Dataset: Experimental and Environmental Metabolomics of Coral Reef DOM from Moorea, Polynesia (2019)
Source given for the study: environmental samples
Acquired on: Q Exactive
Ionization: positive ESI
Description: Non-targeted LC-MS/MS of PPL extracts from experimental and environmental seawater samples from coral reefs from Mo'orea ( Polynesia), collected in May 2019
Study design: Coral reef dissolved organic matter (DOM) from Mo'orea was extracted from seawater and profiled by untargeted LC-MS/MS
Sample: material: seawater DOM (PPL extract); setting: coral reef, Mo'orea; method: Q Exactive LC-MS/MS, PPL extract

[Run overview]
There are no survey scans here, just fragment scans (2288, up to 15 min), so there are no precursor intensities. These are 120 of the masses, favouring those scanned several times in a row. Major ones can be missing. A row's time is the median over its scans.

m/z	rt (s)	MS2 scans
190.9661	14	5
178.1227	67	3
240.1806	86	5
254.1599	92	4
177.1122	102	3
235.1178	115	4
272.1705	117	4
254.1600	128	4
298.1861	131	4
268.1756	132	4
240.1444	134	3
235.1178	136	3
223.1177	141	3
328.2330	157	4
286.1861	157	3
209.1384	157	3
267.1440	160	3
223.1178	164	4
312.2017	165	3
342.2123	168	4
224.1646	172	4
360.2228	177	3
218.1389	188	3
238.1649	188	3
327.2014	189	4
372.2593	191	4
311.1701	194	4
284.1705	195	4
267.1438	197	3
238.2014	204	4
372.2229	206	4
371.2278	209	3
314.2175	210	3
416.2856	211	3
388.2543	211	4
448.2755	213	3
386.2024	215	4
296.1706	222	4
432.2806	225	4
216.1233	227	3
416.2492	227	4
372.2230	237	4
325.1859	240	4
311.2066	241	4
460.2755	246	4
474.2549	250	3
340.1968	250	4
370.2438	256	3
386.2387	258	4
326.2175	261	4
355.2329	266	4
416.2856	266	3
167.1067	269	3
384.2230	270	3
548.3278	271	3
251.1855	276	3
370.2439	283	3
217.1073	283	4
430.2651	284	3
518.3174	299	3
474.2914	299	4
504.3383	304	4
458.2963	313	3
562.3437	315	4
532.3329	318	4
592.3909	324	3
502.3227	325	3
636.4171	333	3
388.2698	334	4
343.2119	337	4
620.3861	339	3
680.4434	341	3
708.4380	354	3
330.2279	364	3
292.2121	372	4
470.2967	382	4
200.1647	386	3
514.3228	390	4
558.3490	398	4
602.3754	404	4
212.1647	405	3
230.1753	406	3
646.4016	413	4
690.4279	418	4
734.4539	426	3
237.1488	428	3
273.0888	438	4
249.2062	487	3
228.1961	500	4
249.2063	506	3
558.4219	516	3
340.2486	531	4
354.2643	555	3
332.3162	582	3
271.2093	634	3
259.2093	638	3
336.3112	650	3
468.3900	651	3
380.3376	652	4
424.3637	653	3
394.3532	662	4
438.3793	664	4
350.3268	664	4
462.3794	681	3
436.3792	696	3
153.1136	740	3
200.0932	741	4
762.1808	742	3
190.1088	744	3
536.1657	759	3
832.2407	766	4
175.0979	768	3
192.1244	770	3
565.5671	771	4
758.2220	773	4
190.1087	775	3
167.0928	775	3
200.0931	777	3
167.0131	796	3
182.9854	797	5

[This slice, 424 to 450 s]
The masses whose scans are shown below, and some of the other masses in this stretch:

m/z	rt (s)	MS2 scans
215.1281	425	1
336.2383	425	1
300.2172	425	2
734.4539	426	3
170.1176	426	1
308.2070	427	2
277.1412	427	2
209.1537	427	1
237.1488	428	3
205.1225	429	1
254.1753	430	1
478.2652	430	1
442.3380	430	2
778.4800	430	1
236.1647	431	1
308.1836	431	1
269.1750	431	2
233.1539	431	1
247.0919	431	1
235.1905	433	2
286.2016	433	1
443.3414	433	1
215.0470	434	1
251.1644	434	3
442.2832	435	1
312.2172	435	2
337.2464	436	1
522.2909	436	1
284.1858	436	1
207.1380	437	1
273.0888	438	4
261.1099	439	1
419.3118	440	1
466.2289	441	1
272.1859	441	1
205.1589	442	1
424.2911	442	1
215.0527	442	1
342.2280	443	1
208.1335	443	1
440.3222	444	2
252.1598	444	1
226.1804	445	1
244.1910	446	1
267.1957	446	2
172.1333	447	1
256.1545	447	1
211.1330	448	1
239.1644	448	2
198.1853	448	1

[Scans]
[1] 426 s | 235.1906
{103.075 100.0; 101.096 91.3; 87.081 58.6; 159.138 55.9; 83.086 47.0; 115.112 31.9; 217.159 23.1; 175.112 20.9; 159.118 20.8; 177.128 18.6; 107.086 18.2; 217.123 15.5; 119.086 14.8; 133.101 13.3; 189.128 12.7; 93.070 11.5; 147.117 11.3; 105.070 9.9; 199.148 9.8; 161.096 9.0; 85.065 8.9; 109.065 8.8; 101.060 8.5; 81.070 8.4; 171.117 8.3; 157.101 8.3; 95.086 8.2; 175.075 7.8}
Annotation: Ion C12H27O4+, likely [M+H]+ of C12H26O4; structure open. (p = 0.96).
Assigned peaks:
81.070 = C6H9+
83.086 = C6H11+
85.065 = C5H9O+
87.081 = C5H11O+
93.070 = C7H9+
95.086 = C7H11+
101.060 = C5H9O2+
101.096 = C6H13O+
103.075 = C5H11O2+
105.070 = C8H9+
107.086 = C8H11+
109.065 = C7H9O+
115.112 = C7H15O+
119.086 = C9H11+
133.101 = C10H13+
147.117 = C11H15+
159.138 = C9H19O2+ (C3H8O2 lost)

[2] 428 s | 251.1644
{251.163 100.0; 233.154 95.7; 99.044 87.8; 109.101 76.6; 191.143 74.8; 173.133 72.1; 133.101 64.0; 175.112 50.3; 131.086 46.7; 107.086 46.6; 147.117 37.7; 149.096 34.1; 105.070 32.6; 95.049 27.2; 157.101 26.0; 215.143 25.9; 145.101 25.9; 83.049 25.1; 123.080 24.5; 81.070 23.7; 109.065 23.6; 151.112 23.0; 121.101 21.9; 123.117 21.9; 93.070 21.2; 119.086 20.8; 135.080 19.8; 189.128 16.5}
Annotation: Ion formula C15H23O3+; adduct and structure open. (p = 1.00).
Assigned peaks:
81.070 = C6H9+
83.049 = C5H7O+
93.070 = C7H9+
95.049 = C6H7O+
99.044 = C5H7O2+
105.070 = C8H9+
107.086 = C8H11+
109.065 = C7H9O+
109.101 = C8H13+
119.086 = C9H11+
121.101 = C9H13+
123.080 = C8H11O+
123.117 = C9H15+
131.086 = C10H11+
133.101 = C10H13+
135.080 = C9H11O+
145.101 = C11H13+
147.117 = C11H15+
149.096 = C10H13O+
151.112 = C10H15O+
157.101 = C12H13+
173.133 = C13H17+ (C2H6O3 lost)
175.112 = C12H15O+ (C3H8O2 lost)
189.128 = C13H17O+ (C2H6O2 lost)
191.143 = C13H19O+ (C2H4O2 lost)
215.143 = C15H19O+ (2 H2O lost)
233.154 = C15H21O2+ (H2O lost)
251.163 = C15H23O3+ precursor

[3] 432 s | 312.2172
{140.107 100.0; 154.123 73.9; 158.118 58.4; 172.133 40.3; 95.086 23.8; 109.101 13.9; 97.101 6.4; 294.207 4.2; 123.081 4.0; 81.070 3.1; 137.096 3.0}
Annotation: Ion formula C17H30NO4+; adduct and structure open. (p = 1.00).
Assigned peaks:
95.086 = C7H11+
97.101 = C7H13+
109.101 = C8H13+
123.081 = C8H11O+
140.107 = C8H14NO+
154.123 = C9H16NO+
158.118 = C8H16NO2+
172.133 = C9H18NO2+
294.207 = C17H28NO3+ (H2O lost)

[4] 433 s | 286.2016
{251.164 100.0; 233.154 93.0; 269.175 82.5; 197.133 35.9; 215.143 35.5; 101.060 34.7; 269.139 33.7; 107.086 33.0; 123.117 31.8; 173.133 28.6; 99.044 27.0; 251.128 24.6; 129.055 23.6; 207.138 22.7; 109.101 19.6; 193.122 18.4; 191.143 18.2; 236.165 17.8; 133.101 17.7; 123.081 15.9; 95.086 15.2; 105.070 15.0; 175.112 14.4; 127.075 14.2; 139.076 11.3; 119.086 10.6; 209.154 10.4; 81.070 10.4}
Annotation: Ion formula C15H28NO4+; adduct and structure open. (p = 1.00).
Assigned peaks:
81.070 = C6H9+
95.086 = C7H11+
99.044 = C5H7O2+
101.060 = C5H9O2+
105.070 = C8H9+
107.086 = C8H11+
109.101 = C8H13+
119.086 = C9H11+
123.081 = C8H11O+
123.117 = C9H15+
127.075 = C7H11O2+
129.055 = C6H9O3+
133.101 = C10H13+
139.076 = C8H11O2+
173.133 = C13H17+
175.112 = C12H15O+
191.143 = C13H19O+
193.122 = C12H17O2+
197.133 = C15H17+
207.138 = C13H19O2+
209.154 = C13H21O2+ (C2H7NO2 lost)
215.143 = C15H19O+
233.154 = C15H21O2+ (2 H2O + NH3 lost)
236.165 = C14H22NO2+
251.164 = C15H23O3+ (H2O + NH3 lost)
269.175 = C15H25O4+ (NH3 lost)

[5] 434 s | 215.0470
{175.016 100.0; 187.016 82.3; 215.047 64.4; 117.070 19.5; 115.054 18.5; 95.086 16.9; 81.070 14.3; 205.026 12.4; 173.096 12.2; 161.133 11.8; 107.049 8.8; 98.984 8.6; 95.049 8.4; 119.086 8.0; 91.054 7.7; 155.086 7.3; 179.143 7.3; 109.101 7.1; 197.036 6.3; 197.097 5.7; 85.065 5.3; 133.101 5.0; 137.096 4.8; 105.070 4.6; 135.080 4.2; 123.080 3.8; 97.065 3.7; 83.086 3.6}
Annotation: Ion formula C9H12O4P+; adduct and structure open. (p = 0.97).
Assigned peaks:
81.070 = C6H9+
85.065 = C5H9O+
91.054 = C7H7+
95.049 = C6H7O+
95.086 = C7H11+
98.984 = H4O4P+
105.070 = C8H9+
107.049 = C7H7O+
115.054 = C9H7+
117.070 = C9H9+ (H3PO4 lost)
119.086 = C9H11+ (HO4P lost)
135.080 = C9H11O+ (HPO3 lost)
175.016 = C6H8O4P+ (C3H4 lost)
187.016 = C7H8O4P+ (C2H4 lost)
197.036 = C9H10O3P+ (H2O lost)
215.047 = C9H12O4P+ precursor

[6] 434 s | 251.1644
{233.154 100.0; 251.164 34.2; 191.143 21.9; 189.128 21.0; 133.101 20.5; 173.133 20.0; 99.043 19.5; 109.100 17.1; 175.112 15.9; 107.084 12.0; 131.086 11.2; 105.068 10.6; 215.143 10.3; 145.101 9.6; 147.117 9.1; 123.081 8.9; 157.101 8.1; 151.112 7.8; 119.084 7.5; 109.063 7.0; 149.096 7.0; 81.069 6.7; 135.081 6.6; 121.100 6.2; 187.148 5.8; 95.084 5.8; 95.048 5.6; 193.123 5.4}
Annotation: Ion formula C15H23O3+; adduct and structure open. (p = 1.00).
Assigned peaks:
123.081 = C8H11O+
131.086 = C10H11+
133.101 = C10H13+
135.081 = C9H11O+
145.101 = C11H13+
147.117 = C11H15+
149.096 = C10H13O+
151.112 = C10H15O+
157.101 = C12H13+
173.133 = C13H17+ (C2H6O3 lost)
175.112 = C12H15O+ (C3H8O2 lost)
187.148 = C14H19+ (CH2O2 + H2O lost)
189.128 = C13H17O+ (C2H6O2 lost)
191.143 = C13H19O+ (C2H4O2 lost)
193.123 = C12H17O2+ (C3H6O lost)
215.143 = C15H19O+ (2 H2O lost)
233.154 = C15H21O2+ (H2O lost)
251.164 = C15H23O3+ precursor

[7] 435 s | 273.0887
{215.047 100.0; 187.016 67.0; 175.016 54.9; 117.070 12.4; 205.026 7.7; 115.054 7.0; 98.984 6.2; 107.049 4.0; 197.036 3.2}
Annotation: Best ion formula, uncertain: C12H18O5P+. (p = 0.78).
Assigned peaks:
98.984 = H4O4P+
107.049 = C7H7O+
115.054 = C9H7+
117.070 = C9H9+
175.016 = C6H8O4P+ (C6H10O lost)
187.016 = C7H8O4P+ (C5H10O lost)
205.026 = C7H10O5P+ (C5H8 lost)
215.047 = C9H12O4P+ (C3H6O lost)

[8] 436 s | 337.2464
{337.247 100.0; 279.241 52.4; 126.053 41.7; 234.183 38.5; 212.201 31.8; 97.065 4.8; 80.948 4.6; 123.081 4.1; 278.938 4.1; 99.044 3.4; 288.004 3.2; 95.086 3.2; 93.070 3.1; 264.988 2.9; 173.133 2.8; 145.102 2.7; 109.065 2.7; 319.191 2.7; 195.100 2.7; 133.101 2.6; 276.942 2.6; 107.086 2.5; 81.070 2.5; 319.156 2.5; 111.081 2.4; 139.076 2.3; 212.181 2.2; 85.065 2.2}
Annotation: Best ion formula, uncertain: C17H34N2NaO3+. (p = 0.59).
Assigned peaks:
81.070 = C6H9+
85.065 = C5H9O+
93.070 = C7H9+
95.086 = C7H11+
97.065 = C6H9O+
99.044 = C5H7O2+
107.086 = C8H11+
109.065 = C7H9O+
111.081 = C7H11O+
123.081 = C8H11O+
126.053 = C4H9NNaO2+
133.101 = C10H13+
139.076 = C8H11O2+
145.102 = C11H13+
173.133 = C13H17+
195.100 = C9H16NaO3+
212.201 = C13H26NO+
234.183 = C13H25NNaO+
279.241 = C15H32N2NaO+ (C2H2O2 lost)
337.247 = C17H34N2NaO3+ precursor
Chance of each structure for C17H34N2O3 [M+Na]+:
2-[3-(decanoylamino)propyl-dimethylazaniumyl]acetate, CCCCCCCCCC(=O)NCCC[N+](C)(C)CC(=O)[O-] (17%)
CCCCCCCCCCC(=O)NCCN(CC)CC(=O)O (in silico) (5%)
something else (78%)

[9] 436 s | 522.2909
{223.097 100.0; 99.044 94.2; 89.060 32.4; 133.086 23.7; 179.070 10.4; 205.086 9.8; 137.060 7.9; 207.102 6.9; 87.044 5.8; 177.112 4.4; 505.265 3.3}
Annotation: Ion C24H44NO11+, likely [M+NH4]+ of C24H40O11; structure open. This scan alone may not settle the call. (p = 0.92).
Assigned peaks:
87.044 = C4H7O2+
89.060 = C4H9O2+
99.044 = C5H7O2+
133.086 = C6H13O3+
137.060 = C8H9O2+
177.112 = C8H17O4+
179.070 = C10H11O3+
205.086 = C12H13O3+
207.102 = C12H15O3+
223.097 = C12H15O4+
Chance of each structure for C24H40O11 [M+NH4]+:
O=C(O)COCCOCCOCCOCCOCCOCCOCCOCCOc1ccccc1 (24%)
something else (76%)

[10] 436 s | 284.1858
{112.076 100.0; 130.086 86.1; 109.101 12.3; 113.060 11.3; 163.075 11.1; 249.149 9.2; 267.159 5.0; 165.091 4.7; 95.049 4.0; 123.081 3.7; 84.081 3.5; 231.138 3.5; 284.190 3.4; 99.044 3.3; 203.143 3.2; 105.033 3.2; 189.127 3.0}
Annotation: Ion formula C15H26NO4+; adduct and structure open. (p = 1.00).
Assigned peaks:
95.049 = C6H7O+
109.101 = C8H13+
113.060 = C6H9O2+
165.091 = C10H13O2+
249.149 = C15H21O3+ (H2O + NH3 lost)
267.159 = C15H23O4+ (NH3 lost)

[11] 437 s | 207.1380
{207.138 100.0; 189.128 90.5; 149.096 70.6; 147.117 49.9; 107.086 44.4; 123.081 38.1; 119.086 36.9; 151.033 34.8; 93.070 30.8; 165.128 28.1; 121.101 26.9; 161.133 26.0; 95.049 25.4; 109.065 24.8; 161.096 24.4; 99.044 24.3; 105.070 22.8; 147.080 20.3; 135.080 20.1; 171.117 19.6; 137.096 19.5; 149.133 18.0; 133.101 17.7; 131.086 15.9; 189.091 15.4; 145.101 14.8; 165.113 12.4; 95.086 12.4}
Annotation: Ion C13H19O2+, likely [M+H]+ of C13H18O2; structure open. (p = 0.78).
Assigned peaks:
93.070 = C7H9+
95.049 = C6H7O+
95.086 = C7H11+
99.044 = C5H7O2+
105.070 = C8H9+
107.086 = C8H11+
109.065 = C7H9O+ (C6H10O lost)
119.086 = C9H11+ (C4H8O2 lost)
121.101 = C9H13+ (C4H6O2 lost)
123.081 = C8H11O+ (C5H8O lost)
131.086 = C10H11+ (C3H8O2 lost)
133.101 = C10H13+ (C3H6O2 lost)
135.080 = C9H11O+ (C4H8O lost)
137.096 = C9H13O+ (C4H6O lost)
145.101 = C11H13+ (C2H6O2 lost)
147.080 = C10H11O+ (C3H8O lost)
147.117 = C11H15+ (C2H4O2 lost)
149.096 = C10H13O+ (C3H6O lost)
149.133 = C11H17+ (C2H2O2 lost)
161.096 = C11H13O+ (C2H6O lost)
161.133 = C12H17+ (CH2O2 lost)
165.128 = C11H17O+ (C2H2O lost)
171.117 = C13H15+ (2 H2O lost)
189.128 = C13H17O+ (H2O lost)
207.138 = C13H19O2+ precursor
Chance of each structure for C13H18O2 [M+H]+:
4-Oxo-b-ionone, CC(=O)C=CC1=C(C)C(=O)CCC1(C)C (7%)
CC1=CCC2(O1)C(C)=CC(=O)CC2(C)C (6%)
3,5,5-trimethyl-4-[(E)-3-oxobut-1-enyl]cyclohex-3-en-1-one, CC(=O)C=CC1=C(C)CC(=O)CC1(C)C (5%)
something else (82%)

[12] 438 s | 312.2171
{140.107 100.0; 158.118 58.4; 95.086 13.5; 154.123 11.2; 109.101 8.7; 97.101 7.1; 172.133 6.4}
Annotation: Ion formula C17H30NO4+; adduct and structure open. (p = 1.00).
Assigned peaks:
95.086 = C7H11+
97.101 = C7H13+
109.101 = C8H13+
140.107 = C8H14NO+
154.123 = C9H16NO+
158.118 = C8H16NO2+
172.133 = C9H18NO2+

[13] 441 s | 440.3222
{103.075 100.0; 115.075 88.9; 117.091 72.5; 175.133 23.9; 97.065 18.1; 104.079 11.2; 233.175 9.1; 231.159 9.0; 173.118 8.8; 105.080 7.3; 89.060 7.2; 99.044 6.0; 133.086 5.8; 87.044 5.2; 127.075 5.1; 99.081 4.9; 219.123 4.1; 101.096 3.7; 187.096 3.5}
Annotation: Ion C21H46NO8+, likely [M+NH4]+ of C21H42O8; structure open. (p = 0.95).
Assigned peaks:
87.044 = C4H7O2+
89.060 = C4H9O2+
97.065 = C6H9O+
99.044 = C5H7O2+
99.081 = C6H11O+
103.075 = C5H11O2+
115.075 = C6H11O2+
117.091 = C6H13O2+
127.075 = C7H11O2+
133.086 = C6H13O3+
173.118 = C9H17O3+
175.133 = C9H19O3+
219.123 = C10H19O5+
231.159 = C12H23O4+
233.175 = C12H25O4+

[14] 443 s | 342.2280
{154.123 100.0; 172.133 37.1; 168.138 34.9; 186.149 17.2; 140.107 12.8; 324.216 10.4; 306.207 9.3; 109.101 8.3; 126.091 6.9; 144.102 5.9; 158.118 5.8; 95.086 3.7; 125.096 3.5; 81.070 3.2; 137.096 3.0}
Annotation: Ion formula C18H32NO5+; adduct and structure open. (p = 0.99).
Assigned peaks:
109.101 = C8H13+
126.091 = C7H12NO+
140.107 = C8H14NO+
144.102 = C7H14NO2+
154.123 = C9H16NO+
158.118 = C8H16NO2+
168.138 = C10H18NO+
172.133 = C9H18NO2+
186.149 = C10H20NO2+
306.207 = C18H28NO3+ (2 H2O lost)
324.216 = C18H30NO4+ (H2O lost)

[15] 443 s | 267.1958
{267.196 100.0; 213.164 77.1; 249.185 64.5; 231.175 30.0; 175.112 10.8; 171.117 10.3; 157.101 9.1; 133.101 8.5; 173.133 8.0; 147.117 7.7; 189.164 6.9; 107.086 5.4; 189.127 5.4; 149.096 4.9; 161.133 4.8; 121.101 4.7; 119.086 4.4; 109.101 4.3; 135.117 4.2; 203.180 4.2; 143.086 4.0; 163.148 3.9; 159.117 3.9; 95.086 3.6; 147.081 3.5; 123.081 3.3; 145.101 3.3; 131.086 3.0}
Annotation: Ion C16H27O3+, likely [M+H]+ of C16H26O3; structure open. (p = 0.95).
Assigned peaks:
95.086 = C7H11+
107.086 = C8H11+
109.101 = C8H13+
119.086 = C9H11+
121.101 = C9H13+
123.081 = C8H11O+
133.101 = C10H13+
135.117 = C10H15+
143.086 = C11H11+
145.101 = C11H13+
147.117 = C11H15+
149.096 = C10H13O+
161.133 = C12H17+
163.148 = C12H19+
171.117 = C13H15+
173.133 = C13H17+
189.127 = C13H17O+
189.164 = C14H21+ (C2H6O3 lost)
203.180 = C15H23+ (CH2O2 + H2O lost)
213.164 = C16H21+ (3 H2O lost)
231.175 = C16H23O+ (2 H2O lost)
249.185 = C16H25O2+ (H2O lost)
267.196 = C16H27O3+ precursor

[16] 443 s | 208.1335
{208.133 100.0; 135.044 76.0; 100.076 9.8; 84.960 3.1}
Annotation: Ion formula C12H18NO2+; adduct and structure open. (p = 1.00). Class: Benzene and substituted derivatives.
Assigned peaks:
100.076 = C5H10NO+
135.044 = C8H7O2+ (C4H11N lost)
208.133 = C12H18NO2+ precursor

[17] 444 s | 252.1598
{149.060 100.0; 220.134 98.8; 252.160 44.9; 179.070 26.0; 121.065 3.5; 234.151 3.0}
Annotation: Ion C14H22NO3+, likely [M+H]+ of C14H21NO3; structure open. (p = 1.00). Class: Benzene and substituted derivatives.
Assigned peaks:
149.060 = C9H9O2+
179.070 = C10H11O3+ (C4H11N lost)
220.134 = C13H18NO2+ (CH4O lost)
252.160 = C14H22NO3+ precursor
Chance of each structure for C14H21NO3 [M+H]+:
CCN(CC)C(=O)c1cccc(C(OC)OC)c1 (in silico) (14%)
N,N-diethyl-4-methoxy-3-(methoxymethyl)benzamide, CCN(CC)C(=O)c1ccc(OC)c(COC)c1 (4%)
something else (82%)

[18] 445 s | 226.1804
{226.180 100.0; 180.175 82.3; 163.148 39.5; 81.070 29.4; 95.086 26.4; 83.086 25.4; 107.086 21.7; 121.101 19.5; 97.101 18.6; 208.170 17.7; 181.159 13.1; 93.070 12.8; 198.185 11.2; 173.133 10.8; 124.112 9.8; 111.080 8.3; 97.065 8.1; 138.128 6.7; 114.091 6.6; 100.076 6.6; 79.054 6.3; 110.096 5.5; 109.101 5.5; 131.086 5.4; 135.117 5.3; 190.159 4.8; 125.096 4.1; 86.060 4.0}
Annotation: Level 3: related to the [M+H-H2O]+ ion of Brassylic acid, O=C(O)CCCCCCCCCCCC(=O)O, with +HN -O (-0.9840 Da). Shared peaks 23, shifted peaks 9. That gives C13H24NO2+. Most simply O replaced by NH (such as acid to amide), position undetermined. Treat the relationship as a lead only.
Assigned peaks:
79.054 = C6H7+
81.070 = C6H9+
83.086 = C6H11+
93.070 = C7H9+
95.086 = C7H11+
97.065 = C6H9O+
97.101 = C7H13+
100.076 = C5H10NO+
107.086 = C8H11+
109.101 = C8H13+
110.096 = C7H12N+
111.080 = C7H11O+
114.091 = C6H12NO+
121.101 = C9H13+
124.112 = C8H14N+
125.096 = C8H13O+
131.086 = C10H11+
135.117 = C10H15+ (C3H9NO2 lost)
138.128 = C9H16N+ (C4H8O2 lost)
163.148 = C12H19+ (CH5NO2 lost)
173.133 = C13H17+ (2 H2O + NH3 lost)
180.175 = C12H22N+ (CH2O2 lost)
181.159 = C12H21O+ (CH3NO lost)
190.159 = C13H20N+ (2 H2O lost)
208.170 = C13H22NO+ (H2O lost)
226.180 = C13H24NO2+ precursor

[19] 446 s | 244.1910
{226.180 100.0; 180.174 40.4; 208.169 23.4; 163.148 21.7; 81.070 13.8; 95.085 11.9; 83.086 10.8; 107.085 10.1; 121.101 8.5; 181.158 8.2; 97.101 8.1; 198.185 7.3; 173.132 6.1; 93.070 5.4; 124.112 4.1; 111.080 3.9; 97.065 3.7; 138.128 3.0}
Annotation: Ion C13H26NO3+, likely [M+H]+ of C13H25NO3; structure open. (p = 0.99). Class: Fatty Acyls.
Assigned peaks:
81.070 = C6H9+
83.086 = C6H11+
93.070 = C7H9+
95.085 = C7H11+
97.101 = C7H13+
107.085 = C8H11+
121.101 = C9H13+
124.112 = C8H14N+
163.148 = C12H19+
173.132 = C13H17+
180.174 = C12H22N+ (CH2O2 + H2O lost)
181.158 = C12H21O+ (CH5NO2 lost)
198.185 = C12H24NO+ (CH2O2 lost)
208.169 = C13H22NO+ (2 H2O lost)
226.180 = C13H24NO2+ (H2O lost)
Chance of each structure for C13H25NO3 [M+H]+:
13-amino-13-oxotridecanoic acid, NC(=O)CCCCCCCCCCCC(=O)O (in silico) (21%)
something else (79%)

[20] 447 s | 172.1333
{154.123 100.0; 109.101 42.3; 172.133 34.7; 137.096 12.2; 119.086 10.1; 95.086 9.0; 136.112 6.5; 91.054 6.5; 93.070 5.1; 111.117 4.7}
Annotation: Neutral formula C9H17NO2 ([M+H]+); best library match gabapentin, SMILES NCC1(CC(=O)O)CCCCC1. Compound class: Organic acids and derivatives > Carboxylic acids and derivatives.
Assigned peaks:
91.054 = C7H7+
93.070 = C7H9+
95.086 = C7H11+ (C2H7NO2 lost)
109.101 = C8H13+ (CH5NO2 lost)
119.086 = C9H11+ (2 H2O + NH3 lost)
136.112 = C9H14N+ (2 H2O lost)
137.096 = C9H13O+ (H2O + NH3 lost)
154.123 = C9H16NO+ (H2O lost)
172.133 = C9H18NO2+ precursor

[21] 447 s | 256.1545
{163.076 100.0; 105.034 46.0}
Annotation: Ion formula C13H22NO4+; adduct and structure open. (p = 1.00). Class: Benzene and substituted derivatives.
Assigned peaks:
105.034 = C7H5O+
163.076 = C10H11O2+

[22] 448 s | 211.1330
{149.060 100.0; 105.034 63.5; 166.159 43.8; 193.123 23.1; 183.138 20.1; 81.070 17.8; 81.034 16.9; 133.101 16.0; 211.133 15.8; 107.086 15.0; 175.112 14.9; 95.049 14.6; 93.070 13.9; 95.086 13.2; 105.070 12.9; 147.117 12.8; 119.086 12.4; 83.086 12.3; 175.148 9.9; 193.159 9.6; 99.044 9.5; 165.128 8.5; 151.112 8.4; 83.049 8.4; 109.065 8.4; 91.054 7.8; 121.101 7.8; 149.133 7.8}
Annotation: Ion C12H19O3+, likely [M+H]+ of C12H18O3; structure open. (p = 0.85).
Assigned peaks:
81.034 = C5H5O+
81.070 = C6H9+
83.049 = C5H7O+
83.086 = C6H11+
91.054 = C7H7+
93.070 = C7H9+
95.049 = C6H7O+
95.086 = C7H11+
99.044 = C5H7O2+
105.034 = C7H5O+
105.070 = C8H9+
107.086 = C8H11+
109.065 = C7H9O+
119.086 = C9H11+ (C3H8O3 lost)
121.101 = C9H13+ (C3H6O3 lost)
133.101 = C10H13+ (C2H6O3 lost)
147.117 = C11H15+ (CH2O2 + H2O lost)
149.060 = C9H9O2+
149.133 = C11H17+ (CH2O3 lost)
151.112 = C10H15O+ (C2H4O2 lost)
165.128 = C11H17O+ (CH2O2 lost)
175.112 = C12H15O+ (2 H2O lost)
183.138 = C11H19O2+ (CO lost)
193.123 = C12H17O2+ (H2O lost)
211.133 = C12H19O3+ precursor
Chance of each structure for C12H18O3 [M+H]+:
Jasmonic acid, CCC=CCC1C(=O)CCC1CC(=O)O (12%)
2-furan-octanoic acid, O=C(O)CCCCCCCc1ccco1 (3%)
something else (85%)

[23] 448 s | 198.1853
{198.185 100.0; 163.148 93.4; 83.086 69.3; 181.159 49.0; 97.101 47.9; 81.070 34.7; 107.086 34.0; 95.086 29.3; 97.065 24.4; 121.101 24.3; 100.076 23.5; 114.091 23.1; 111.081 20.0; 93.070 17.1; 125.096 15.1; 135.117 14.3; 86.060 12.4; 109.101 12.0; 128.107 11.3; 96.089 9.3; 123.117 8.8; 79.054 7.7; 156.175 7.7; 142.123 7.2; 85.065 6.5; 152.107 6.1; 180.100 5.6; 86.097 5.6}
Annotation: Level 3: related to the [M+H-H2O]+ ion of 3-hydroxylauric acid, CCCCCCCCCC(O)CC(=O)O, with +HN -O (-0.9840 Da). 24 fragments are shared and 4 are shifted. Ion formula C12H24NO+. Suggests O replaced by NH (such as acid to amide).
Assigned peaks:
79.054 = C6H7+
81.070 = C6H9+
83.086 = C6H11+
85.065 = C5H9O+
86.060 = C4H8NO+
93.070 = C7H9+
95.086 = C7H11+
97.065 = C6H9O+
97.101 = C7H13+
100.076 = C5H10NO+ (C7H14 lost)
107.086 = C8H11+
109.101 = C8H13+ (C4H11NO lost)
111.081 = C7H11O+ (C5H13N lost)
114.091 = C6H12NO+ (C6H12 lost)
121.101 = C9H13+
123.117 = C9H15+ (C3H9NO lost)
125.096 = C8H13O+ (C4H11N lost)
128.107 = C7H14NO+ (C5H10 lost)
135.117 = C10H15+
142.123 = C8H16NO+ (C4H8 lost)
163.148 = C12H19+ (H2O + NH3 lost)
181.159 = C12H21O+ (NH3 lost)
198.185 = C12H24NO+ precursor

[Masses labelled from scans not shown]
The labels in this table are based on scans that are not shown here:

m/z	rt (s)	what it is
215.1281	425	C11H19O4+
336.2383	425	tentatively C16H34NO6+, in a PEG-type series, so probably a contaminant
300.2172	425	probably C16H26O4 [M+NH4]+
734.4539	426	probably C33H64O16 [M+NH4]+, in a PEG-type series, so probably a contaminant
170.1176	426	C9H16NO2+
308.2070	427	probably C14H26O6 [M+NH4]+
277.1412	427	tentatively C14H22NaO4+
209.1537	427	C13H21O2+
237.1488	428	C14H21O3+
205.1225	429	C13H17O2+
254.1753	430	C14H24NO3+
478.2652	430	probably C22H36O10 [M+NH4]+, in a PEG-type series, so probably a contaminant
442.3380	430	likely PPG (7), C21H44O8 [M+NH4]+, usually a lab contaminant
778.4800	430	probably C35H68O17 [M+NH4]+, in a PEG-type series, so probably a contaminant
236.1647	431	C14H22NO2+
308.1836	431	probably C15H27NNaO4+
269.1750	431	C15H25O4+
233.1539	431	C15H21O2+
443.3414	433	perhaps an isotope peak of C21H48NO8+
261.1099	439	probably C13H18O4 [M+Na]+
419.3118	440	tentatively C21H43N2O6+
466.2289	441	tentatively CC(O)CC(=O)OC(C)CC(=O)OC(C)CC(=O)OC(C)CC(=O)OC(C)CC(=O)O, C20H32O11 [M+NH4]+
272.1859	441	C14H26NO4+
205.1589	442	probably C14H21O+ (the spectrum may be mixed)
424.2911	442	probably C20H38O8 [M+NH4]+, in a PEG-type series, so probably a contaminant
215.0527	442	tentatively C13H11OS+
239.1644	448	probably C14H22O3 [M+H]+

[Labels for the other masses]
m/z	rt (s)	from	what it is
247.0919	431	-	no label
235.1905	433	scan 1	probably C12H26O4 [M+H]+
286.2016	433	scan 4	C15H28NO4+
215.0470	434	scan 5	C9H12O4P+
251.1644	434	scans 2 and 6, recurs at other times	C15H23O3+ (perhaps background, or a peak's tail)
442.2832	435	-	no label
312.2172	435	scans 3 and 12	C17H30NO4+
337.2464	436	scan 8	tentatively C17H34N2NaO3+
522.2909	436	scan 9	probably C24H40O11 [M+NH4]+, in a PEG-type series, so probably a contaminant
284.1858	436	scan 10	C15H26NO4+
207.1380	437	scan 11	probably C13H18O2 [M+H]+
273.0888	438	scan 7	tentatively C12H18O5P+
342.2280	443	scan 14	C18H32NO5+
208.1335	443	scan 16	C12H18NO2+
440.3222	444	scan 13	probably C21H42O8 [M+NH4]+
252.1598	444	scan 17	probably C14H21NO3 [M+H]+
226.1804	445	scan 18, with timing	probably [M+H-H2O]+ of the molecule that gives 244.1910 (C13H25NO3)
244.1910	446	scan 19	probably C13H25NO3 [M+H]+
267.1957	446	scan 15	probably C16H26O3 [M+H]+
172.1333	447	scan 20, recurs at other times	putatively gabapentin, C9H17NO2 [M+H]+ (perhaps background, or a peak's tail)
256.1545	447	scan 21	C13H22NO4+
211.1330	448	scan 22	probably C12H18O3 [M+H]+
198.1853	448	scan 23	C12H24NO+

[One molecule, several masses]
- At 446 s, 2 masses probably come from one molecule, C13H25NO3: 244.1910 [M+H]+ and 226.1804 [M+H-H2O]+.